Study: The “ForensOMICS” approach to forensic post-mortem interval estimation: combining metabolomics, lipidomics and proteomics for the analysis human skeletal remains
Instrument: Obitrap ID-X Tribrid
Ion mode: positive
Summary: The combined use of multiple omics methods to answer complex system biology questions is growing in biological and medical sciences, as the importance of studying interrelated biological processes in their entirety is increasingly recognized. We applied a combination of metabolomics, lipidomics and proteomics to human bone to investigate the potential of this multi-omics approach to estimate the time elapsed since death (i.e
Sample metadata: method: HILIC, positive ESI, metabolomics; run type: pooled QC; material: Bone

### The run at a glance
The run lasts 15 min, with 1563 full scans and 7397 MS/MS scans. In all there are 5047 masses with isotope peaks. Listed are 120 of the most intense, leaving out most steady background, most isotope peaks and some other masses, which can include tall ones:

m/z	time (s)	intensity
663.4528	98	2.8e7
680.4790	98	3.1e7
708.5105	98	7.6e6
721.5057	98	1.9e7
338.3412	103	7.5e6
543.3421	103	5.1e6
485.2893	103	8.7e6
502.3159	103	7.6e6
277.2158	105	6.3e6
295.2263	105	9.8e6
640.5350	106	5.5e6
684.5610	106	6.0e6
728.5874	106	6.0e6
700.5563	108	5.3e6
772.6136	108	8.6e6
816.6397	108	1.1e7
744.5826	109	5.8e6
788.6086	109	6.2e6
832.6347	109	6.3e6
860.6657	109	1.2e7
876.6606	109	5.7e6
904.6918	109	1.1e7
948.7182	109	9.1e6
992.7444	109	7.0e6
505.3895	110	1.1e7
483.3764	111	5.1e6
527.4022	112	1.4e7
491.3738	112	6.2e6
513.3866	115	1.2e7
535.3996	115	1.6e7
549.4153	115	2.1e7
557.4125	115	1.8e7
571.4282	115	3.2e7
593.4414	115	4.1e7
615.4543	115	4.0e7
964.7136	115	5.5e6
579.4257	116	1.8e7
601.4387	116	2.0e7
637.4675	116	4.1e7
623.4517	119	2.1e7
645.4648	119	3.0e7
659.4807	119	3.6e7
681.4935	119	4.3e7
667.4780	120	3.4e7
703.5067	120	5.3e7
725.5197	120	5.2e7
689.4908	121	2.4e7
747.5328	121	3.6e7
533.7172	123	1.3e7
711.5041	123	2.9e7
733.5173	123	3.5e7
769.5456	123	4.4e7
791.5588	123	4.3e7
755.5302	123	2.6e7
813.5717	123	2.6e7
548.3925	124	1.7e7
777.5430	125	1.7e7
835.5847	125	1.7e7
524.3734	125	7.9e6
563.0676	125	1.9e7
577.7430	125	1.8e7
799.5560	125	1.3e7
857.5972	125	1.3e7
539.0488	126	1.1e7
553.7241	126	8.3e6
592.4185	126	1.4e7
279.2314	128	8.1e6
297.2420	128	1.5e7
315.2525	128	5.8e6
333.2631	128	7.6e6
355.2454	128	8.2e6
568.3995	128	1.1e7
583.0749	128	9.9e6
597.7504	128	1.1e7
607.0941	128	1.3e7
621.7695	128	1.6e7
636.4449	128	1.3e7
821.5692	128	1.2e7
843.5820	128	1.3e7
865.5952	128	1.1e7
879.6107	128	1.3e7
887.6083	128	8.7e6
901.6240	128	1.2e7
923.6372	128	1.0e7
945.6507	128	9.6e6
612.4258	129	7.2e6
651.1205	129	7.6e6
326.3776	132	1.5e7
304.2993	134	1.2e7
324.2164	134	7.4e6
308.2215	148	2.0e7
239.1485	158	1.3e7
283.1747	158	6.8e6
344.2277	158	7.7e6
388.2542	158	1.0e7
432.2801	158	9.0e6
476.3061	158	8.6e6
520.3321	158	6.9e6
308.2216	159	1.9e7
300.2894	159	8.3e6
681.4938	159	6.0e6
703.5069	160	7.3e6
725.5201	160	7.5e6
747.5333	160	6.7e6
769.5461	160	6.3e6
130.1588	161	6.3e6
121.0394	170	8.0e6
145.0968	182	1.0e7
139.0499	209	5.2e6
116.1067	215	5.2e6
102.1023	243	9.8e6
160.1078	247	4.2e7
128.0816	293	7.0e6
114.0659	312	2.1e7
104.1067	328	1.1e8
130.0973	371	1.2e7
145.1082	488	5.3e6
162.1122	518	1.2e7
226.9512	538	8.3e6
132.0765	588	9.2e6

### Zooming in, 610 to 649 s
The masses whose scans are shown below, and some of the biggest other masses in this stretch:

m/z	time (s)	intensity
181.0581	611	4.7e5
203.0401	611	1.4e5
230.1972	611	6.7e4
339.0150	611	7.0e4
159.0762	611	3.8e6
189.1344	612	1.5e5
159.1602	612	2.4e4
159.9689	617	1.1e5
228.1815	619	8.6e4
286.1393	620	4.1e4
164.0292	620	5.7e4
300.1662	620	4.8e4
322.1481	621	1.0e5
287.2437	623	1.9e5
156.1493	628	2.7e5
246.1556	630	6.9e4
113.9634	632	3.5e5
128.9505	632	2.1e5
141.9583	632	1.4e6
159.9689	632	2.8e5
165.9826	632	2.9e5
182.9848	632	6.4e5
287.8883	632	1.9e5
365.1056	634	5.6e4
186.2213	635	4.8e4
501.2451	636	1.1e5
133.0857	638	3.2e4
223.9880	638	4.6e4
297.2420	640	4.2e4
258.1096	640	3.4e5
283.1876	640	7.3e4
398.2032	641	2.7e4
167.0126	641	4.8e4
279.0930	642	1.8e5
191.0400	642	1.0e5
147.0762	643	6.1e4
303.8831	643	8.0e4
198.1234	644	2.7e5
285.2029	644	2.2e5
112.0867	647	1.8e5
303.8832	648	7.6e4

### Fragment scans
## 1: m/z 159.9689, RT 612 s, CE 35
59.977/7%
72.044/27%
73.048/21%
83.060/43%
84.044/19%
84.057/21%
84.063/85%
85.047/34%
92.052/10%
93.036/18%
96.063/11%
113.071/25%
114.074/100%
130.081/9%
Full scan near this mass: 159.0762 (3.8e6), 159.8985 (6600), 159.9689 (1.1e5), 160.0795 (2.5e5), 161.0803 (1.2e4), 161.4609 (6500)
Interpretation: No annotation. The spectrum may be mixed.

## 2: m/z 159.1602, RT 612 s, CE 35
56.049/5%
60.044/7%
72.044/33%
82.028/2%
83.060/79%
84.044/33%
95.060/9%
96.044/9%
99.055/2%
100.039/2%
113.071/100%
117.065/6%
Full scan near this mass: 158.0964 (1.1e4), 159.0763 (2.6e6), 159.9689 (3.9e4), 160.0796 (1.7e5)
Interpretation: Ion formula C7H19N4+; adduct and structure open. This scan alone may not settle the call. The spectrum may be mixed.

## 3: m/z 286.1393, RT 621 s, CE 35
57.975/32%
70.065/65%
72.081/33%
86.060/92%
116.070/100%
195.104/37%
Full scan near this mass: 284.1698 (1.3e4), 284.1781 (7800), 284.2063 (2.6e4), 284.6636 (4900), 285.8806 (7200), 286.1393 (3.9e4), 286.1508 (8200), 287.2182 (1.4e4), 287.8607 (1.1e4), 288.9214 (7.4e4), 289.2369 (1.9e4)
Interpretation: Tentative composition C12H20N3O5+.
Peaks: 116.070: C5H10NO2+ | 86.060: C4H8NO+ | 72.081: C4H10N+ | 70.065: C4H8N+
Structure candidates for C12H19N3O5 [M+H]+, most likely first: NCC(=O)N1CC(O)CC1C(=O)N1CCCC1C(=O)O (0.34) | NCC(=O)N1CCC(O)C1C(=O)N1CCCC1C(=O)O (0.04) | NCCCC1NC(=O)C2CC(O)CN2C(=O)COC1=O (in silico) (0.03) | other (0.59)

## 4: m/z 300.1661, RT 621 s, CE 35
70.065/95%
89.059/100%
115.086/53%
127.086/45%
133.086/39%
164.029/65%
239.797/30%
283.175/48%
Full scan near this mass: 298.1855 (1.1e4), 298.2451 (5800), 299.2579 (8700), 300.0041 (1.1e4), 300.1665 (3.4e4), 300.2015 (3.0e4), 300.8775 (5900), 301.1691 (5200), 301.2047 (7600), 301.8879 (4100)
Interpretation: Likely formula C12H21N5O4 ([M+H]+, ion C12H22N5O4+). This scan alone may not settle the call. The spectrum may be mixed.
Peaks: 133.086: C6H13O3+ | 127.086: C6H11N2O+ | 115.086: C5H11N2O+ | 89.059: C4H9O2+ | 70.065: C4H8N+
Structure candidates for C12H21N5O4 [M+H]+, most likely first: NC(=O)CCC(N)C(=O)NCC(=O)N1CCCC1C(N)=O (in silico) (0.13) | other (0.87)

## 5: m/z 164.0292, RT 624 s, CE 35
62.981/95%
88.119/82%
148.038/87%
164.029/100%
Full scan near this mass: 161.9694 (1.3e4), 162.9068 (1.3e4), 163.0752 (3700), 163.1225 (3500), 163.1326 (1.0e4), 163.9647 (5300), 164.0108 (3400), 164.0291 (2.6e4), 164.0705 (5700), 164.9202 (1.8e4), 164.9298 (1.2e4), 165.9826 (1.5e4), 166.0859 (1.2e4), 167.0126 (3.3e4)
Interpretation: Likely inorganic or metal-containing ion. This scan alone may not settle the call.

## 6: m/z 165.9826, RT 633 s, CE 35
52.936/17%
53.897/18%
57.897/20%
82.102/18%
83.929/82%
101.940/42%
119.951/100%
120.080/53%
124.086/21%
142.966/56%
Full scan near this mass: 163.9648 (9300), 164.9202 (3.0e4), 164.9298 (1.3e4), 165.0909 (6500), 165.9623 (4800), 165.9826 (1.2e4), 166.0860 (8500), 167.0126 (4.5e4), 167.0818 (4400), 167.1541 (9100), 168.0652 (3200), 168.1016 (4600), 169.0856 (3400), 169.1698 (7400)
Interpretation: Likely inorganic or metal-containing ion. The spectrum may be mixed.

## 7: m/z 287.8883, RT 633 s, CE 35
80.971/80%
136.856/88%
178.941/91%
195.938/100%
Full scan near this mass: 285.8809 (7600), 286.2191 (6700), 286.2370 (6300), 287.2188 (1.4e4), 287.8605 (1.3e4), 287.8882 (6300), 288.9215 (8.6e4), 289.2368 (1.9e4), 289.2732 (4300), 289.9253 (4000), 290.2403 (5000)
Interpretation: Likely inorganic or metal-containing ion. The spectrum may be mixed.

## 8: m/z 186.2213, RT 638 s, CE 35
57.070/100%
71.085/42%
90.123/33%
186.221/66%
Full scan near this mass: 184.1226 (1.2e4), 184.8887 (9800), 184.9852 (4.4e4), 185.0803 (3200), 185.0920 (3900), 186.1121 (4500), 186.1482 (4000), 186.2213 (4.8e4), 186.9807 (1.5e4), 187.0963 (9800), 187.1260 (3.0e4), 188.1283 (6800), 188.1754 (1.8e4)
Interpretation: Ion formula C12H28N+; adduct and structure open.
Peaks: 186.221: C12H28N+ precursor | 71.085: C5H11+ | 57.070: C4H9+

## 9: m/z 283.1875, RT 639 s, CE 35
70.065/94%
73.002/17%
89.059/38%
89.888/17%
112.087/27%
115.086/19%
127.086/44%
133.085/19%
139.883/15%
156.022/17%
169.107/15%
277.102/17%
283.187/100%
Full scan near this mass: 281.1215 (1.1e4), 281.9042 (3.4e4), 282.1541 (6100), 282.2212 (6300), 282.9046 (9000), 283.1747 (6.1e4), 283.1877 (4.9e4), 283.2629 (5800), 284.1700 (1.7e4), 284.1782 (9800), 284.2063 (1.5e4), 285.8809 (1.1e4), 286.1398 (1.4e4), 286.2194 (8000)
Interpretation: Likely formula C12H22N6O2 ([M+H]+, ion C12H23N6O2+). Class: Carboxylic acids and derivatives. The spectrum may be mixed.
Peaks: 283.187: C12H23N6O2+ precursor | 169.107: C7H13N4O+ | 127.086: C6H11N2O+ | 115.086: C5H11N2O+ | 112.087: C5H10N3+ | 70.065: C4H8N+

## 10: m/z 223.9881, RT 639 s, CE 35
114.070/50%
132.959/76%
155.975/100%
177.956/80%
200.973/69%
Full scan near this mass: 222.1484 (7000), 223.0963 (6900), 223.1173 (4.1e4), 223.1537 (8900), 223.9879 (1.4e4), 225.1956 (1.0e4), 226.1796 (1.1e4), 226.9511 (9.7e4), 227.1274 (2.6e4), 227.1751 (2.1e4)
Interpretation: Likely inorganic or metal-containing ion.

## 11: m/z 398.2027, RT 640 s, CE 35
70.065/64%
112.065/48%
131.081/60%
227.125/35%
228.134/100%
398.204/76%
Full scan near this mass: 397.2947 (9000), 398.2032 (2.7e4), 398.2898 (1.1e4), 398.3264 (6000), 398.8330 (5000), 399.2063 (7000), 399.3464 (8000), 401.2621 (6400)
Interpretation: Likely formula C17H27N5O6 ([M+H]+, ion C17H28N5O6+). This scan alone may not settle the call.
Peaks: 398.204: C17H28N5O6+ precursor | 228.134: C10H18N3O3+ | 227.125: C10H17N3O3+• | 131.081: C5H11N2O2+ | 70.065: C4H8N+

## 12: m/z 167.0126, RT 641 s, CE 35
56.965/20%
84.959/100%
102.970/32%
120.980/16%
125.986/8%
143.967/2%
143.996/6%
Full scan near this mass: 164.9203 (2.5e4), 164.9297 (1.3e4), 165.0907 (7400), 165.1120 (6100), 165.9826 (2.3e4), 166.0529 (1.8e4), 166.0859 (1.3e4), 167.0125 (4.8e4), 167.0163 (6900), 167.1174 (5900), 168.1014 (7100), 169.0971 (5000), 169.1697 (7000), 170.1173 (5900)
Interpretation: Likely inorganic or metal-containing ion.

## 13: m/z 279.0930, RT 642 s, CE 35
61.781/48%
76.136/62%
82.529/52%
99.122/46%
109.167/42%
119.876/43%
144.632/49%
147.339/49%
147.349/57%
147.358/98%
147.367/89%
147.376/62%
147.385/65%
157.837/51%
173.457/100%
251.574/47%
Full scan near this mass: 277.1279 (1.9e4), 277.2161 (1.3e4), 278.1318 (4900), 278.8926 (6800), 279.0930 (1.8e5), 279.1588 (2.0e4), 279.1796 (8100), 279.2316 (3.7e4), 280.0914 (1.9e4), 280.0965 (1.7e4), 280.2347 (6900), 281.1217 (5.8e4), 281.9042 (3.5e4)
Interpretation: Tentative composition C8H15N4O7+. Much of the strong signal is not assigned to this ion.

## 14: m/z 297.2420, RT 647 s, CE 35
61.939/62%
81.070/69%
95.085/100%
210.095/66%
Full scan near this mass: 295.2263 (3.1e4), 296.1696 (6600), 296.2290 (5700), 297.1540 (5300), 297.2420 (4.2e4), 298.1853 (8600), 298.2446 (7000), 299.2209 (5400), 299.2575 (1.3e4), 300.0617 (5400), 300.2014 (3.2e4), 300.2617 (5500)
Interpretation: Ion formula C18H33O3+; adduct and structure open.
Peaks: 95.085: C7H11+ | 81.070: C6H9+

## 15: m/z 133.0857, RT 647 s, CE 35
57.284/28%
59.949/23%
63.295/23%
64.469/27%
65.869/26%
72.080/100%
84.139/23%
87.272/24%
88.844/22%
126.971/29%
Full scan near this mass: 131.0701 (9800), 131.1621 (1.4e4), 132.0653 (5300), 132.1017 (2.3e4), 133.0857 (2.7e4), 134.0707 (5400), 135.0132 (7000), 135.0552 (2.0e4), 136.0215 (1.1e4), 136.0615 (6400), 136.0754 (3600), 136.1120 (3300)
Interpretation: Likely formula C6H12O3 ([M+H]+, ion C6H13O3+). Much of the strong signal is not assigned to this ion.

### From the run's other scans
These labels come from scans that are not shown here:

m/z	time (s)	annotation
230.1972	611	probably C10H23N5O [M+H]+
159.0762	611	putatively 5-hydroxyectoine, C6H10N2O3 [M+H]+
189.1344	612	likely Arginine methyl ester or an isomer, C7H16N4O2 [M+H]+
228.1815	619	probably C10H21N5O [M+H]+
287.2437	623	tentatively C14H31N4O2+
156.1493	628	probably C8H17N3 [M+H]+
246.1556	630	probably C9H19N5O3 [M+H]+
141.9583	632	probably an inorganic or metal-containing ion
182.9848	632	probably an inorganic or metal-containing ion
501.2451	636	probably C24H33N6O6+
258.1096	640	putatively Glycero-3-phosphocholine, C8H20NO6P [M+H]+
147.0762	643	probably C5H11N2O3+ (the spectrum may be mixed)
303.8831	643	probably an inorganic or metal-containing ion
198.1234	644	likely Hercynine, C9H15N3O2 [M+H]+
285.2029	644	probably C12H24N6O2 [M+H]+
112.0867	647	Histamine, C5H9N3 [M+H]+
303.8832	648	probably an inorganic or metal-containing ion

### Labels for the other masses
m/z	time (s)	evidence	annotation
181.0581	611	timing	probably [M+Na]+ of the molecule that gives 159.0762 (putatively 5-hydroxyectoine)
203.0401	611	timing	probably [M+2Na-H]+ of the molecule that gives 159.0762 (putatively 5-hydroxyectoine)
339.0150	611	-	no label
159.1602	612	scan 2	probably C7H19N4+ (the spectrum may be mixed)
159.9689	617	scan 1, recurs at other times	no label (perhaps background, or a peak's tail)
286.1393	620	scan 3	tentatively C12H20N3O5+
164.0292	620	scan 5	probably an inorganic or metal-containing ion
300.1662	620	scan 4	probably C12H21N5O4 [M+H]+ (the spectrum may be mixed)
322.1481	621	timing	probably [M+Na]+ of the molecule that gives 300.1662 (C12H21N5O4)
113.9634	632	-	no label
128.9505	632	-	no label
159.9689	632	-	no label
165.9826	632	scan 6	probably an inorganic or metal-containing ion
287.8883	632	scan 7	probably an inorganic or metal-containing ion
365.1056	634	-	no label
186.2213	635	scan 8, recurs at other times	C12H28N+ (perhaps background, or a peak's tail)
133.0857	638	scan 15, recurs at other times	probably C6H12O3 [M+H]+ (the spectrum may be mixed) (perhaps background, or a peak's tail)
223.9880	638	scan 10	probably an inorganic or metal-containing ion
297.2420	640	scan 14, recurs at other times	C18H33O3+ (perhaps background, or a peak's tail)
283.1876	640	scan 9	probably C12H22N6O2 [M+H]+ (the spectrum may be mixed)
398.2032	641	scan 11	probably C17H27N5O6 [M+H]+
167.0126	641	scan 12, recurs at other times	probably an inorganic or metal-containing ion (perhaps background, or a peak's tail)
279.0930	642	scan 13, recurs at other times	tentatively C8H15N4O7+ (the spectrum may be mixed) (perhaps background, or a peak's tail)
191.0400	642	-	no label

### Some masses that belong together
- At 611 s, 3 masses probably come from one molecule, putatively 5-hydroxyectoine (C6H10N2O3): 159.0762 [M+H]+, 181.0581 [M+Na]+ and 203.0401 [M+2Na-H]+.
- At 620 s, 2 masses probably come from one molecule, C12H21N5O4: 300.1662 [M+H]+ and 322.1481 [M+Na]+.